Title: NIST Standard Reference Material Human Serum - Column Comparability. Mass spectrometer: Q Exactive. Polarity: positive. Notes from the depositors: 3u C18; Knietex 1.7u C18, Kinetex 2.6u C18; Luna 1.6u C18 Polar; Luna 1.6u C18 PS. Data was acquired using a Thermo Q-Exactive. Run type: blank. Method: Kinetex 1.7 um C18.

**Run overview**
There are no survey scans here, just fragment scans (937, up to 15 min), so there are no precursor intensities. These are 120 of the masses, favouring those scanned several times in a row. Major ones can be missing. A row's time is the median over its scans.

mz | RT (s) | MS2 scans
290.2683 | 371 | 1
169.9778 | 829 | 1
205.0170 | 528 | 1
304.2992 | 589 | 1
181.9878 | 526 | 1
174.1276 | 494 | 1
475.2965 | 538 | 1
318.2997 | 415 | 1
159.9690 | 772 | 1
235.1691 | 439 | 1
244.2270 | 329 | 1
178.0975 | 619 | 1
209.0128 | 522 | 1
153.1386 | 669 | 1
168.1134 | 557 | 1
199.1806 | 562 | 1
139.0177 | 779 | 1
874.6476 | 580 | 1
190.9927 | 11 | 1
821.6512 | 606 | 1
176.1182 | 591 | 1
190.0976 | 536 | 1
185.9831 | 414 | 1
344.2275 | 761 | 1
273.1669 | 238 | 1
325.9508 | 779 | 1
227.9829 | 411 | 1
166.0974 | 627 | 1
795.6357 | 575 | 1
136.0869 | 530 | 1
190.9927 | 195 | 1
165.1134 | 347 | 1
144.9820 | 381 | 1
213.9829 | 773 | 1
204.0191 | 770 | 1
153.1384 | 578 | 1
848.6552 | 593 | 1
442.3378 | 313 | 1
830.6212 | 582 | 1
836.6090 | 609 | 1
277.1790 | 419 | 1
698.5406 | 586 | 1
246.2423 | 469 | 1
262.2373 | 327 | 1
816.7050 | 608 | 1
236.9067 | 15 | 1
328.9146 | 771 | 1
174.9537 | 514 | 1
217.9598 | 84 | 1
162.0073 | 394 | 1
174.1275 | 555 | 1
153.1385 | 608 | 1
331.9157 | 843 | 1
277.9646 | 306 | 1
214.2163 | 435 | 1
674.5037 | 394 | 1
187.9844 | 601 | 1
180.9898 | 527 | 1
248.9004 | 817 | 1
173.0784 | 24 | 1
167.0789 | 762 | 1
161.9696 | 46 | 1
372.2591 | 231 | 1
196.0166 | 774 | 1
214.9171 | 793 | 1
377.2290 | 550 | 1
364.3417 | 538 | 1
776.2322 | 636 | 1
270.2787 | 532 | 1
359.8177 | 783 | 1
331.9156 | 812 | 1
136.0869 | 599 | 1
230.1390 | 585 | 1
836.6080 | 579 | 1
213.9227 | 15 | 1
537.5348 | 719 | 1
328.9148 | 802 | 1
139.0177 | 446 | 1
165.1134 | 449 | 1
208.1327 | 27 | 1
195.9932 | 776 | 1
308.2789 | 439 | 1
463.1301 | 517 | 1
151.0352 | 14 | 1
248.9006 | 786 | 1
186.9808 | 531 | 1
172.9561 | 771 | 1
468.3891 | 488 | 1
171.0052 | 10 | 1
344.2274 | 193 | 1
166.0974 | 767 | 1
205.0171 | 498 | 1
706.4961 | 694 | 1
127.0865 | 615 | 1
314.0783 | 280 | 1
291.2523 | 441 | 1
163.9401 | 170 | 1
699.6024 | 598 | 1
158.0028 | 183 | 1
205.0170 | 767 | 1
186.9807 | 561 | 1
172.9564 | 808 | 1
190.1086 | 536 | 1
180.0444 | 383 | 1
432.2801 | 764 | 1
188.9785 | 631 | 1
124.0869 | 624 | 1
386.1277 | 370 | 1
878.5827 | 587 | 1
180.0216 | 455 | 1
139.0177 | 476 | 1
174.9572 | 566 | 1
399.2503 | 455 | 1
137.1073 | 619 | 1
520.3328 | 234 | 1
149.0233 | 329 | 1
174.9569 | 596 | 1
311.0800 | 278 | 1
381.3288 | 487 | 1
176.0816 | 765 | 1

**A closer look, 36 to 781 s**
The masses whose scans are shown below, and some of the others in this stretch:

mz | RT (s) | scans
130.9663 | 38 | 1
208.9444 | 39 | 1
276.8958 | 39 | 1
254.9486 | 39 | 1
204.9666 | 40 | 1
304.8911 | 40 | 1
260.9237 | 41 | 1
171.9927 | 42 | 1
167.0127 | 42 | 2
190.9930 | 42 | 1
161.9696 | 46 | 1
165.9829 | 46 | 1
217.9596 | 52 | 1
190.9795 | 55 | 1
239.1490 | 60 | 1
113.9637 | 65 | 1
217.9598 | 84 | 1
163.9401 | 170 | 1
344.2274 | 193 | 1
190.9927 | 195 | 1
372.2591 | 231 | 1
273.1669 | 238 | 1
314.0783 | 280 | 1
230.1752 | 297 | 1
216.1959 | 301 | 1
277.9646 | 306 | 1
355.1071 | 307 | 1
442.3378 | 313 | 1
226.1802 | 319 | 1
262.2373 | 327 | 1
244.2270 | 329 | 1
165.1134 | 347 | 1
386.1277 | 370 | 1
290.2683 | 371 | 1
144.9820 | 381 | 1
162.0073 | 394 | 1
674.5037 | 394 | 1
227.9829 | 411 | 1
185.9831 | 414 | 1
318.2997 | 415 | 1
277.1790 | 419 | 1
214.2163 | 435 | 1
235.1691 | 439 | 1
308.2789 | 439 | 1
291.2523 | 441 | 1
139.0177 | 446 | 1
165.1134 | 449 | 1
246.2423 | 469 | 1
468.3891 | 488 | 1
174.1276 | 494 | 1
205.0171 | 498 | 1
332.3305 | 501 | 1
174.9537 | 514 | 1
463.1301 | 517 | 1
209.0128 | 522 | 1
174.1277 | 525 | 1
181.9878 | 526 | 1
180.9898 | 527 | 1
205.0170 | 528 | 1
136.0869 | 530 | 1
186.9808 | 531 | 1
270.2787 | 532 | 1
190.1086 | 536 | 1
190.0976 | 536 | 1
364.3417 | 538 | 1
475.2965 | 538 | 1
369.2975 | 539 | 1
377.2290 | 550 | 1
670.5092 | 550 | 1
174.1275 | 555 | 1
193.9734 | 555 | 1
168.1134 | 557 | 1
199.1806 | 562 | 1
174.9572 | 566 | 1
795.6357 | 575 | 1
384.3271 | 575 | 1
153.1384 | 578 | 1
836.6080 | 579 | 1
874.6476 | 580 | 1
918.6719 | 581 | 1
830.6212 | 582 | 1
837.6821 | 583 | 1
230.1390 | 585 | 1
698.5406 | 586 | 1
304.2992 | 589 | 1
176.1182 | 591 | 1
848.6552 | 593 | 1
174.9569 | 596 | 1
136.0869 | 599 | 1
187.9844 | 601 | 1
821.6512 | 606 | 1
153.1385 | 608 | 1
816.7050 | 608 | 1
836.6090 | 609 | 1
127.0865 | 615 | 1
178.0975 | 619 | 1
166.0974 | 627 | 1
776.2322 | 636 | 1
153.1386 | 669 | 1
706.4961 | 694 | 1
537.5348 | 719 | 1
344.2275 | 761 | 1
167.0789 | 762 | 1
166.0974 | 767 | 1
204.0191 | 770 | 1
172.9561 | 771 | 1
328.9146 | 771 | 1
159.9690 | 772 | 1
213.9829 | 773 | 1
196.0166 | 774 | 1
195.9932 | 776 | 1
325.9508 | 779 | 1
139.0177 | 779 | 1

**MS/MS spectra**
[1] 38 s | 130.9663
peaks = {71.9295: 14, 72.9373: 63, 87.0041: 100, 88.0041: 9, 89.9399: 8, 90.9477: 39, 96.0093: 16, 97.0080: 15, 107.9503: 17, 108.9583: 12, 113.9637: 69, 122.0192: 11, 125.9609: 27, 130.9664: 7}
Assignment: Likely iron adduct ion: FeC2H5NO2+.

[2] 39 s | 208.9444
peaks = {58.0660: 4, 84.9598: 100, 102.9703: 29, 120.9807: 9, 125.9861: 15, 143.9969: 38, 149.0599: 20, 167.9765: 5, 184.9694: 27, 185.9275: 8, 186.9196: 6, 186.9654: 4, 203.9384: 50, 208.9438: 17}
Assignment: Reads as inorganic or metal-containing ion.

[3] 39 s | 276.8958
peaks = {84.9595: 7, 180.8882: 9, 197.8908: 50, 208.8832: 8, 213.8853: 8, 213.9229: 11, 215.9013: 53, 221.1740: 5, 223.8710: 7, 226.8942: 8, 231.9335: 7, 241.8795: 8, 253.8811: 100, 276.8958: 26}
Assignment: Reads as inorganic or metal-containing ion.

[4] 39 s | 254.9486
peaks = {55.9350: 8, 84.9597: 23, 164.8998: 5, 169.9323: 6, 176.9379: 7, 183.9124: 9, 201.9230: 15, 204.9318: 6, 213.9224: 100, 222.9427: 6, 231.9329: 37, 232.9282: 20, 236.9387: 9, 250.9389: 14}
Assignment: Reads as inorganic or metal-containing ion.

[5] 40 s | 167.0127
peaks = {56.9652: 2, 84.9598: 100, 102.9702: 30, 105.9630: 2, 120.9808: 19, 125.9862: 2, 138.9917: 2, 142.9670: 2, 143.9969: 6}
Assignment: Reads as inorganic or metal-containing ion.

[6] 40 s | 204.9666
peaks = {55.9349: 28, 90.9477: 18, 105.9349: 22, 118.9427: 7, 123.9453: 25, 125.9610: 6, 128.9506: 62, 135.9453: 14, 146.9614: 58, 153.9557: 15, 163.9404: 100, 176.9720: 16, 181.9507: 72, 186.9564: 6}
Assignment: Reads as inorganic or metal-containing ion.

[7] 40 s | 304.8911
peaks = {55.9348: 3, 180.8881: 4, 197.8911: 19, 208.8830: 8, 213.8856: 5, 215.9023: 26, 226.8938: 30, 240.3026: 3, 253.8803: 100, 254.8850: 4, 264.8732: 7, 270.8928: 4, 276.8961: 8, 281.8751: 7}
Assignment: Reads as inorganic or metal-containing ion.

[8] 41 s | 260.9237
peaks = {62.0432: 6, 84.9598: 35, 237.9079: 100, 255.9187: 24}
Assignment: Reads as inorganic or metal-containing ion. This scan alone may not settle the call.

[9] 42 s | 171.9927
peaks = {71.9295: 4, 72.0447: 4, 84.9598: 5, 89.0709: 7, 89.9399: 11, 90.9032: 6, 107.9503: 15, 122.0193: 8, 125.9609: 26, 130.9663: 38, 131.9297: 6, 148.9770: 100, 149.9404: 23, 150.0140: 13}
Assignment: Reads as inorganic or metal-containing ion.

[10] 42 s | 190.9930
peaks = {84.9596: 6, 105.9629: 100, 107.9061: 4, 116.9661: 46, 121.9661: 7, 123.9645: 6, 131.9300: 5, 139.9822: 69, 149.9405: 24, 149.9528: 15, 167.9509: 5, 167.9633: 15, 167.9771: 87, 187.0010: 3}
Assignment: Reads as inorganic or metal-containing ion.

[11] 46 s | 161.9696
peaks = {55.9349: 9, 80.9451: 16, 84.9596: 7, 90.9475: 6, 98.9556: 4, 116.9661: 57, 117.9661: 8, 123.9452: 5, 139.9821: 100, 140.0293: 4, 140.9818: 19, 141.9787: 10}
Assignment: Reads as inorganic or metal-containing ion.

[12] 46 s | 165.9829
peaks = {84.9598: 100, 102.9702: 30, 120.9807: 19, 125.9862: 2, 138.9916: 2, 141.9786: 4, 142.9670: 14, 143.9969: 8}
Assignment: Reads as inorganic or metal-containing ion.

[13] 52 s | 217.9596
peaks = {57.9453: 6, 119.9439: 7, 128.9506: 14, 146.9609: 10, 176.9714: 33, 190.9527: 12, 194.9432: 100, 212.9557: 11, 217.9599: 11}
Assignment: Reads as inorganic or metal-containing ion.

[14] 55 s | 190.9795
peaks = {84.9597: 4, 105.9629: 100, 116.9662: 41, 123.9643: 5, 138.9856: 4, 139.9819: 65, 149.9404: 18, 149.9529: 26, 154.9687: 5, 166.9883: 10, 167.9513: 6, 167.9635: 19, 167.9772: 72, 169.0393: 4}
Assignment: Reads as inorganic or metal-containing ion.

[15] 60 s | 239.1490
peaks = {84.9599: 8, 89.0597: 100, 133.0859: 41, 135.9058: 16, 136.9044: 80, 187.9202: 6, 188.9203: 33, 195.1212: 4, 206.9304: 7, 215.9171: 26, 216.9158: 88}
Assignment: [M+H]+ of C10H22O6; probably pentaethylene glycol, OCCOCCOCCOCCOCCO or a near isomer. Much of the strong signal is not assigned to this ion.

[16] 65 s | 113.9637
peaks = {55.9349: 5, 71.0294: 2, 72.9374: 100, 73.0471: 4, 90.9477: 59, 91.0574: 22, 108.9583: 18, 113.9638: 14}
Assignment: Likely iron adduct ion: FeC2H4NO+.

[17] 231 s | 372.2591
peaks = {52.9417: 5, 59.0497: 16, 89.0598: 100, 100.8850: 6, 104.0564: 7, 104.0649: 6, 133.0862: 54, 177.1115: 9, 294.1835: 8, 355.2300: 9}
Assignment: C16H38NO8+; most likely C16H34O8 as [M+NH4]+. No structure assigned. Likely class: Organooxygen compounds.
Peak assignments: 59.0497 C3H7O+; 89.0598 C4H9O2+; 133.0862 C6H13O3+; 177.1115 C8H17O4+
Ranked candidates for C16H34O8 [M+NH4]+: COCCOCCOCCOCCOCCOCCOCCOC, p=0.08; CC(O)COC(C)COCCOCCOCCOCCOCCO (in silico), p=0.06; OCCCOCCOCCOCCOCCOCCOCCCO, p=0.04; something else, p=0.82

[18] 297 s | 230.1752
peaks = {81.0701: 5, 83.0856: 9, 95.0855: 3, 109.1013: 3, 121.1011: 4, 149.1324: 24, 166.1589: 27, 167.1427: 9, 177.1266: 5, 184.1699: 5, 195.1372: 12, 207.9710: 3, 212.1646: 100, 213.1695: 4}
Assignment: C12H24NO3+; most likely C12H23NO3 as [M+H]+. No structure assigned.
Peak assignments: 81.0701 C6H9+; 83.0856 C6H11+; 149.1324 C11H17+; 166.1589 C11H20N+ (CH2O2 + H2O lost); 167.1427 C11H19O+ (CH5NO2 lost); 177.1266 C12H17O+ (2 H2O + NH3 lost); 184.1699 C11H22NO+ (CH2O2 lost); 195.1372 C12H19O2+ (H2O + NH3 lost); 212.1646 C12H22NO2+ (H2O lost)
Ranked candidates for C12H23NO3 [M+H]+: 12-amino-12-oxododecanoic acid, NC(=O)CCCCCCCCCCC(=O)O (in silico), p=0.21; something else, p=0.79

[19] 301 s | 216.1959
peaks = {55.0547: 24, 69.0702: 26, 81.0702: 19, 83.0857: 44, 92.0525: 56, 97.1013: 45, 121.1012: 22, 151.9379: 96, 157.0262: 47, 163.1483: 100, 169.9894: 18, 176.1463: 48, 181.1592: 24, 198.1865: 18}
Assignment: Ion formula C12H26NO2+; adduct and structure open.
Peak assignments: 55.0547 C4H7+; 69.0702 C5H9+; 81.0702 C6H9+; 83.0857 C6H11+; 97.1013 C7H13+; 121.1012 C9H13+; 163.1483 C12H19+ (2 H2O + NH3 lost); 181.1592 C12H21O+ (H2O + NH3 lost)

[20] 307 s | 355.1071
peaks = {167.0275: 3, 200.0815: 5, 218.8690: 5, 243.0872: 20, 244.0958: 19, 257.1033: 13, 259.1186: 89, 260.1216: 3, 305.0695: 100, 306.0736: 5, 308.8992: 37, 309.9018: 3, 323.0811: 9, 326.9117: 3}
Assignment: C14H19N4O5S+; most likely C14H18N4O5S as [M+H]+. No structure assigned.
Peak assignments: 200.0815 C11H10N3O+; 243.0872 C12H11N4O2+; 244.0958 C12H12N4O2+•; 257.1033 C13H13N4O2+; 259.1186 C13H15N4O2+ (CH4O3S lost); 305.0695 C13H13N4O3S+; 323.0811 C13H15N4O4S+ (CH4O lost)

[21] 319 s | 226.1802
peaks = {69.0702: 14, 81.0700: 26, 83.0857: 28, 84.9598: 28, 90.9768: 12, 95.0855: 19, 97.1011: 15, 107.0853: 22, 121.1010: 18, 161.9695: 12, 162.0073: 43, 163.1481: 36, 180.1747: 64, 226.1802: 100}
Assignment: Ion formula C13H24NO2+; adduct and structure open.
Peak assignments: 69.0702 C5H9+; 81.0700 C6H9+; 83.0857 C6H11+; 95.0855 C7H11+; 97.1011 C7H13+; 107.0853 C8H11+; 121.1010 C9H13+; 163.1481 C12H19+ (CH5NO2 lost); 180.1747 C12H22N+ (CH2O2 lost); 226.1802 C13H24NO2+ precursor

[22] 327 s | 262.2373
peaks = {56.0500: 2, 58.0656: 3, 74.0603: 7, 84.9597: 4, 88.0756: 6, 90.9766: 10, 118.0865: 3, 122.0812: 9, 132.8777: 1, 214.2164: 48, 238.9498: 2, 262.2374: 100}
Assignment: Ion formula C14H32NO3+; adduct and structure open.
Peak assignments: 58.0656 C3H8N+; 74.0603 C3H8NO+; 88.0756 C4H10NO+; 118.0865 C5H12NO2+; 122.0812 C4H12NO3+; 214.2164 C13H28NO+ (CH4O2 lost); 262.2374 C14H32NO3+ precursor
Ranked candidates for C14H32NO3 [M]+: CCCCCCCCCC[N+](O)(CCO)CCO (in silico), p=0.15; something else, p=0.85

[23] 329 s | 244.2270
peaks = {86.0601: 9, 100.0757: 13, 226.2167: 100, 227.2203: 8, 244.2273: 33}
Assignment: C14H30NO2+; most likely C14H29NO2 as [M+H]+. No structure assigned.
Peak assignments: 86.0601 C4H8NO+; 100.0757 C5H10NO+; 226.2167 C14H28NO+ (H2O lost); 244.2273 C14H30NO2+ precursor

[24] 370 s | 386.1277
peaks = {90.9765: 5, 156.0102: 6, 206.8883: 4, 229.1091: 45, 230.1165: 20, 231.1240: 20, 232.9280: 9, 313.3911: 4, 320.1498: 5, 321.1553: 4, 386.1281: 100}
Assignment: C18H20N5O3S+; most likely C18H19N5O3S as [M+H]+. No structure assigned. Likely class: Benzene and substituted derivatives.
Peak assignments: 156.0102 C4H4N4OS+•; 229.1091 C12H13N4O+; 231.1240 C12H15N4O+; 320.1498 C18H18N5O+ (H2O2S lost); 386.1281 C18H20N5O3S+ precursor
Ranked candidates for C18H19N5O3S [M+H]+: Nc1ccc(S(=O)(=O)Nc2nc3ccccc3nc2N2CCOCC2)cc1, p=0.11; something else, p=0.89

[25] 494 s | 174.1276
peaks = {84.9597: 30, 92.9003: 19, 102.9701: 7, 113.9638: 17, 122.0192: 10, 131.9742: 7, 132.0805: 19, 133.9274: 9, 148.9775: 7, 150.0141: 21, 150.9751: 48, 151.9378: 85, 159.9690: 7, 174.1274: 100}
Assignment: Ion formula probably C12H16N+. Possibly formed in the source. Much of the strong signal is not assigned to this ion.

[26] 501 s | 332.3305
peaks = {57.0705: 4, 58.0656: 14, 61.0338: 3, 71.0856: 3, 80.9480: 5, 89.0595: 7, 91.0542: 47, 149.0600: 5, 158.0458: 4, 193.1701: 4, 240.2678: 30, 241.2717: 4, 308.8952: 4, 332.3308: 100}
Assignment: [M]+ of C23H42N; probably Benzyl-dimethyl-tetradecylammonium, CCCCCCCCCCCCCC[N+](C)(C)Cc1ccccc1 or a near isomer. Likely class: Benzene and substituted derivatives. This scan alone may not settle the call.
Peak assignments: 57.0705 C4H9+; 58.0656 C3H8N+; 71.0856 C5H11+; 91.0542 C7H7+; 240.2678 C16H34N+ (C7H8 lost); 332.3308 C23H42N+ precursor
Ranked candidates for C23H42N [M]+: Benzyl-dimethyl-tetradecylammonium, CCCCCCCCCCCCCC[N+](C)(C)Cc1ccccc1, p=0.30; something else, p=0.70

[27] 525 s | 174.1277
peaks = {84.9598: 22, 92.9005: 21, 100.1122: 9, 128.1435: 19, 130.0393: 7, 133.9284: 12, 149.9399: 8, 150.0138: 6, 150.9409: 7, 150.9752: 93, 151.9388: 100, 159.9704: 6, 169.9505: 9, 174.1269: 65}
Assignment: No formula scored well. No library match.

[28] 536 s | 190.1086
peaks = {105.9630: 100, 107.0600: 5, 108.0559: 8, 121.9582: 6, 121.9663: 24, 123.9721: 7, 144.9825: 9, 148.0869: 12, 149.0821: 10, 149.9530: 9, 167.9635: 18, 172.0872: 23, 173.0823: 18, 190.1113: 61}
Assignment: Precursor loses NH3 to 173.0823. No formula scored well. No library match.

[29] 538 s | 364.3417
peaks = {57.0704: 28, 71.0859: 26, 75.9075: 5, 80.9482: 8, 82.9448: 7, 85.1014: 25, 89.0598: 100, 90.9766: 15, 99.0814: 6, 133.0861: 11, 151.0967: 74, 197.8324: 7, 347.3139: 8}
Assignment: [M+NH4]+ of C20H42O4; a weak lead is 2-[2-(2-tetradecoxyethoxy)ethoxy]ethanol, CCCCCCCCCCCCCCOCCOCCOCCO or something close to it. Likely class: Organooxygen compounds.
Peak assignments: 57.0704 C4H9+; 71.0859 C5H11+; 85.1014 C6H13+; 151.0967 C6H15O4+; 347.3139 C20H43O4+ (NH3 lost)

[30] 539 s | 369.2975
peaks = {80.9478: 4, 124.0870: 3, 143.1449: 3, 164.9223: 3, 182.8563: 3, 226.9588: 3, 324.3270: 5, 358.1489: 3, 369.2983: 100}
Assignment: Comes out with scan 29, and together they fit one molecule, C20H42O4, as [M+NH4]+ there and [M+Na]+ here. That would make the ion C20H42NaO4+.

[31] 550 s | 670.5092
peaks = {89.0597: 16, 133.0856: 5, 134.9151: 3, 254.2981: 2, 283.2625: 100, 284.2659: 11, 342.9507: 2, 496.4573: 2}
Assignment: [M+NH4]+ of C34H68O11; a weak lead is CCCCCCCCCCCCCCCC(=O)OCCOCCOCCOCCOCCOCCOCCOCCOCCO or something close to it. Likely class: Fatty Acyls.
Peak assignments: 89.0597 C4H9O2+; 133.0856 C6H13O3+; 283.2625 C18H35O2+

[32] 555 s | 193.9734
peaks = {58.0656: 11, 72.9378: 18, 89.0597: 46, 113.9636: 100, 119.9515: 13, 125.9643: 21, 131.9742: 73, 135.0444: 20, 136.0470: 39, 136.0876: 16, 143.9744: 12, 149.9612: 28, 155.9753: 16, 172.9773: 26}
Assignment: Reads as inorganic or metal-containing ion.

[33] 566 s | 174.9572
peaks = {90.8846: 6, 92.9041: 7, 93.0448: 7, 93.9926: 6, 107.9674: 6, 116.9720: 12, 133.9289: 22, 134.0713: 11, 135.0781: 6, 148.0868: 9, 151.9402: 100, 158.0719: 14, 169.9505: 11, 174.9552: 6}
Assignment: Reads as inorganic or metal-containing ion.

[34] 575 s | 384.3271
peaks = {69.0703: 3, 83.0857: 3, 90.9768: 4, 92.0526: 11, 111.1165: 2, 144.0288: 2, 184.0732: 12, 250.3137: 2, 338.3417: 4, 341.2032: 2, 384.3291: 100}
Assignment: No formula scored well. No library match.

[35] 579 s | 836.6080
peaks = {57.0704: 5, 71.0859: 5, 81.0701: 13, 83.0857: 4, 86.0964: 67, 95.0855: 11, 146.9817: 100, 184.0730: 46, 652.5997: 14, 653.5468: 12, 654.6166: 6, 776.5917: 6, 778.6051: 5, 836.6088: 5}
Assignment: Ion formula probably C48H85NO8P+. The selected precursor is its M+2 isotope peak.

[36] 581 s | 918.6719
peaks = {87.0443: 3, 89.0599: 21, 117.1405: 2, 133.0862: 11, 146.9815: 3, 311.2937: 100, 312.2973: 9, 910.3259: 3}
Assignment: [M+NH4]+ of C46H92O16; a weak lead is CCCCCCCCCCCCCCCCCC(=O)OCCOCCOCCOCCOCCOCCOCCOCCOCCOCCOCCOCCOCCOCCO or something close to it.
Peak assignments: 89.0599 C4H9O2+; 133.0862 C6H13O3+; 311.2937 C20H39O2+

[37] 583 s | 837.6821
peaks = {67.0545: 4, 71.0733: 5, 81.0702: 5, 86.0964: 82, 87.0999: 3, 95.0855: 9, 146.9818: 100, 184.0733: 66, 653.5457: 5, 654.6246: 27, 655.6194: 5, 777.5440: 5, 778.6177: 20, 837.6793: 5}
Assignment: Probably SM 42:1;O2, C47H95N2O6P, as [M+Na]+. This scan alone may not settle the call.
Peak assignments: 81.0702 C6H9+; 86.0964 C5H12N+; 95.0855 C7H11+; 146.9818 C2H5NaO4P+; 837.6793 C47H95N2NaO6P+ precursor

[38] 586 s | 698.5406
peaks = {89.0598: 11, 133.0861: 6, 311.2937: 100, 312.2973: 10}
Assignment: [M+NH4]+ of C36H72O11; probably CCCCCCCCCCCCCCCCCC(=O)OCCOCCOCCOCCOCCOCCOCCOCCOCCO or a near isomer.
Peak assignments: 89.0598 C4H9O2+; 133.0861 C6H13O3+; 311.2937 C20H39O2+

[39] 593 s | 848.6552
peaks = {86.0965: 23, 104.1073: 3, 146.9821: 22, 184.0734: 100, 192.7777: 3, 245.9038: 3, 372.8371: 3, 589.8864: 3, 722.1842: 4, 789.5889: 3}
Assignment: Ion formula probably C50H91NO7P+. This scan alone may not settle the call.
Peak assignments: 86.0965 C5H12N+; 184.0734 C5H15NO4P+

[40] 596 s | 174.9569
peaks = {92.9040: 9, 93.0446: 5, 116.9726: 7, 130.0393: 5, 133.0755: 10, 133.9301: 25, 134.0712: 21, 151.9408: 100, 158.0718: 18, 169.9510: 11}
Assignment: Reads as inorganic or metal-containing ion.

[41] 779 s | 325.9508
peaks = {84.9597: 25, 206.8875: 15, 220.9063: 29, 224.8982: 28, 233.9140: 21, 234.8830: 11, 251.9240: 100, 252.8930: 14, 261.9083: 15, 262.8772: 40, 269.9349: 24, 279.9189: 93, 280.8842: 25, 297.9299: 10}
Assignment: Reads as inorganic or metal-containing ion.

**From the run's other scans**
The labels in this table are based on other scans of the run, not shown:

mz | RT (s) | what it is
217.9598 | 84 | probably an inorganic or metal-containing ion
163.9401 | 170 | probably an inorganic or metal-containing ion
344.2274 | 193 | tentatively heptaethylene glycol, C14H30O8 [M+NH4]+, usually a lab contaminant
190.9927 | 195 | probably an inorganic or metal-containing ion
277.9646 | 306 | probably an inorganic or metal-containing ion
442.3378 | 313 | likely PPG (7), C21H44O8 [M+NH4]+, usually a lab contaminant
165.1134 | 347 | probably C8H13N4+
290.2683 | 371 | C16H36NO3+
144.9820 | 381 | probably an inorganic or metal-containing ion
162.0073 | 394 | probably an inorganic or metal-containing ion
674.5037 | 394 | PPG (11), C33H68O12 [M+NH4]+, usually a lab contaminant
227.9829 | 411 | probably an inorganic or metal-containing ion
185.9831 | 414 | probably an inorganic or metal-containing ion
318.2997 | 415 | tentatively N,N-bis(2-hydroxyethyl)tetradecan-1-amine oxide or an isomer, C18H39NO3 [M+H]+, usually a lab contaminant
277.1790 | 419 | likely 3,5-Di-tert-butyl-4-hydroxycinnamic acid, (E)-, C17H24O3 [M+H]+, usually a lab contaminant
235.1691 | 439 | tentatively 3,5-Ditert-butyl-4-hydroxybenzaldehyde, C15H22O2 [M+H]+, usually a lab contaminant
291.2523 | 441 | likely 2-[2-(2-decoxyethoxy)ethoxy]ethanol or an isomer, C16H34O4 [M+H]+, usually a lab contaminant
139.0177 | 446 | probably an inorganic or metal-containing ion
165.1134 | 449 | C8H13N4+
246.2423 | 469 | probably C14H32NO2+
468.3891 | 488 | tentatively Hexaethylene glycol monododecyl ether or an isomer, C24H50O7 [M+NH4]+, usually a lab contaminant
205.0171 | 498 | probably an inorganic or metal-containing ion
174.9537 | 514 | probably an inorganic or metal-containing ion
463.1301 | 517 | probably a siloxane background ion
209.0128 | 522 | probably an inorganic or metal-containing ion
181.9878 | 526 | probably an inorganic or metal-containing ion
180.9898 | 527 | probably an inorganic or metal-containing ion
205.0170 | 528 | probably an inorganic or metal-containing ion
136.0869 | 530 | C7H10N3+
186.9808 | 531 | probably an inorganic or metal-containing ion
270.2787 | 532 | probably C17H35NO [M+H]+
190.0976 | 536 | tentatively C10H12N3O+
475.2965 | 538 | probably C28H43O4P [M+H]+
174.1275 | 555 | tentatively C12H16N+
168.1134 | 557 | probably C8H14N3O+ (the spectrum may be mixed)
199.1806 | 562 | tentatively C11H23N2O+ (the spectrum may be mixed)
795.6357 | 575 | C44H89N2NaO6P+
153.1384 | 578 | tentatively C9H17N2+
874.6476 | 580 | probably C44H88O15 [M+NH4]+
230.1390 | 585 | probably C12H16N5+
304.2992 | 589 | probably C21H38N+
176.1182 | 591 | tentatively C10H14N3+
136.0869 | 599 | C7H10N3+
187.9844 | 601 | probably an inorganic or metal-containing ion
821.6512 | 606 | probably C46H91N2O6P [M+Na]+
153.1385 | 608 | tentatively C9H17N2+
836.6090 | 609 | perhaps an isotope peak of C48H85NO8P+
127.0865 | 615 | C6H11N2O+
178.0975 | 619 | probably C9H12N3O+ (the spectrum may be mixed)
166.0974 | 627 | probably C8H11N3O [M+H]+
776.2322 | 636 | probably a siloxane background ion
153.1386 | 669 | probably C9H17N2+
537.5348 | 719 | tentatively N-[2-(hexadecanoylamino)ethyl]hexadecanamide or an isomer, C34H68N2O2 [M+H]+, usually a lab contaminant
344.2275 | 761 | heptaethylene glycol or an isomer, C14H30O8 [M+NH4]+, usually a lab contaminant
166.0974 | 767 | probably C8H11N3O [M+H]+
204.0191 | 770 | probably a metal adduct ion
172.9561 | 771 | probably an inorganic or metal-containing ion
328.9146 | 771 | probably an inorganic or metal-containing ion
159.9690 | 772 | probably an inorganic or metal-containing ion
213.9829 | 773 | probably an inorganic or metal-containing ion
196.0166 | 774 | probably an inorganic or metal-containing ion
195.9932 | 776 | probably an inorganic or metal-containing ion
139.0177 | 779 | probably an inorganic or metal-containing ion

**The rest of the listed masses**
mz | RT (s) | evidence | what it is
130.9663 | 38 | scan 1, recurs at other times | probably an iron adduct ion (perhaps background, or a peak's tail)
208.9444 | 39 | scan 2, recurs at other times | probably an inorganic or metal-containing ion (perhaps background, or a peak's tail)
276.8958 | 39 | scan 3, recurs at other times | probably an inorganic or metal-containing ion (perhaps background, or a peak's tail)
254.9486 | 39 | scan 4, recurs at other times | probably an inorganic or metal-containing ion (perhaps background, or a peak's tail)
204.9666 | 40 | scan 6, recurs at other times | probably an inorganic or metal-containing ion (perhaps background, or a peak's tail)
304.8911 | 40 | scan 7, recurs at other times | probably an inorganic or metal-containing ion (perhaps background, or a peak's tail)
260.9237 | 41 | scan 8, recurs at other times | probably an inorganic or metal-containing ion (perhaps background, or a peak's tail)
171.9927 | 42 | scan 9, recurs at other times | probably an inorganic or metal-containing ion (perhaps background, or a peak's tail)
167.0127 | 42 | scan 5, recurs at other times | probably an inorganic or metal-containing ion (perhaps background, or a peak's tail)
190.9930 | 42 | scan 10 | probably an inorganic or metal-containing ion
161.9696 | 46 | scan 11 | probably an inorganic or metal-containing ion
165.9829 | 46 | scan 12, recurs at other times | probably an inorganic or metal-containing ion (perhaps background, or a peak's tail)
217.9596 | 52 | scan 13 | probably an inorganic or metal-containing ion
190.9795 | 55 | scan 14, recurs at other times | probably an inorganic or metal-containing ion (perhaps background, or a peak's tail)
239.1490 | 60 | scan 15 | likely pentaethylene glycol or an isomer, C10H22O6 [M+H]+ (the spectrum may be mixed), usually a lab contaminant
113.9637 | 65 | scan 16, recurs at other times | probably an iron adduct ion (perhaps background, or a peak's tail)
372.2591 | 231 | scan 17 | probably C16H34O8 [M+NH4]+
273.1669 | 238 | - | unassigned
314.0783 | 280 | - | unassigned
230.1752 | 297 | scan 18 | probably C12H23NO3 [M+H]+
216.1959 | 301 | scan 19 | C12H26NO2+
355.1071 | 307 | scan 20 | probably C14H18N4O5S [M+H]+
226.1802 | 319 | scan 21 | C13H24NO2+
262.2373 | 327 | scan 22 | C14H32NO3+
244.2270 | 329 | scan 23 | probably C14H29NO2 [M+H]+
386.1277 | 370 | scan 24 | probably C18H19N5O3S [M+H]+
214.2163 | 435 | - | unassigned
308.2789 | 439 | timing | probably [M+NH4]+ of the molecule that gives 291.2523 (likely 2-[2-(2-decoxyethoxy)ethoxy]ethanol or an isomer), usually a lab contaminant
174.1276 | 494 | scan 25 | tentatively C12H16N+ (the spectrum may be mixed)
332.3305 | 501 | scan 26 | likely Benzyl-dimethyl-tetradecylammonium or an isomer, C23H42N [M]+, usually a lab contaminant
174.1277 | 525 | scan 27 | unassigned
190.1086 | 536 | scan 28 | unassigned
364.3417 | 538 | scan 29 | tentatively 2-[2-(2-tetradecoxyethoxy)ethoxy]ethanol or an isomer, C20H42O4 [M+NH4]+, usually a lab contaminant
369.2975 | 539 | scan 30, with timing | probably [M+Na]+ of the molecule that gives 364.3417 (tentatively 2-[2-(2-tetradecoxyethoxy)ethoxy]ethanol or an isomer), usually a lab contaminant
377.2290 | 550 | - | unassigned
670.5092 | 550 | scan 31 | tentatively CCCCCCCCCCCCCCCC(=O)OCCOCCOCCOCCOCCOCCOCCOCCOCCO or an isomer, C34H68O11 [M+NH4]+, usually a lab contaminant
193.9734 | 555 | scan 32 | probably an inorganic or metal-containing ion
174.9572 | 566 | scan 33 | probably an inorganic or metal-containing ion
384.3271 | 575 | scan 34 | unassigned
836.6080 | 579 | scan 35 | perhaps an isotope peak of C48H85NO8P+
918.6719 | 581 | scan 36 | tentatively CCCCCCCCCCCCCCCCCC(=O)OCCOCCOCCOCCOCCOCCOCCOCCOCCOCCOCCOCCOCCOCCO or an isomer, C46H92O16 [M+NH4]+, usually a lab contaminant
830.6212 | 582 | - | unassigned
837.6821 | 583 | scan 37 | likely SM 42:1;O2, C47H95N2O6P [M+Na]+
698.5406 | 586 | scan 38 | likely CCCCCCCCCCCCCCCCCC(=O)OCCOCCOCCOCCOCCOCCOCCOCCOCCO or an isomer, C36H72O11 [M+NH4]+, usually a lab contaminant
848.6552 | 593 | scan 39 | tentatively C50H91NO7P+
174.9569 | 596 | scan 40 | probably an inorganic or metal-containing ion
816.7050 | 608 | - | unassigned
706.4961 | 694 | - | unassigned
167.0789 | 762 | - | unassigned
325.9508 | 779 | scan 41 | probably an inorganic or metal-containing ion

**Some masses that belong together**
- At 441 s, 2 masses probably come from one molecule, likely 2-[2-(2-decoxyethoxy)ethoxy]ethanol or an isomer (C16H34O4), usually a lab contaminant: 291.2523 [M+H]+ and 308.2789 [M+NH4]+.
- At 538 s, 2 masses probably come from one molecule, tentatively 2-[2-(2-tetradecoxyethoxy)ethoxy]ethanol or an isomer (C20H42O4), usually a lab contaminant: 364.3417 [M+NH4]+ and 369.2975 [M+Na]+.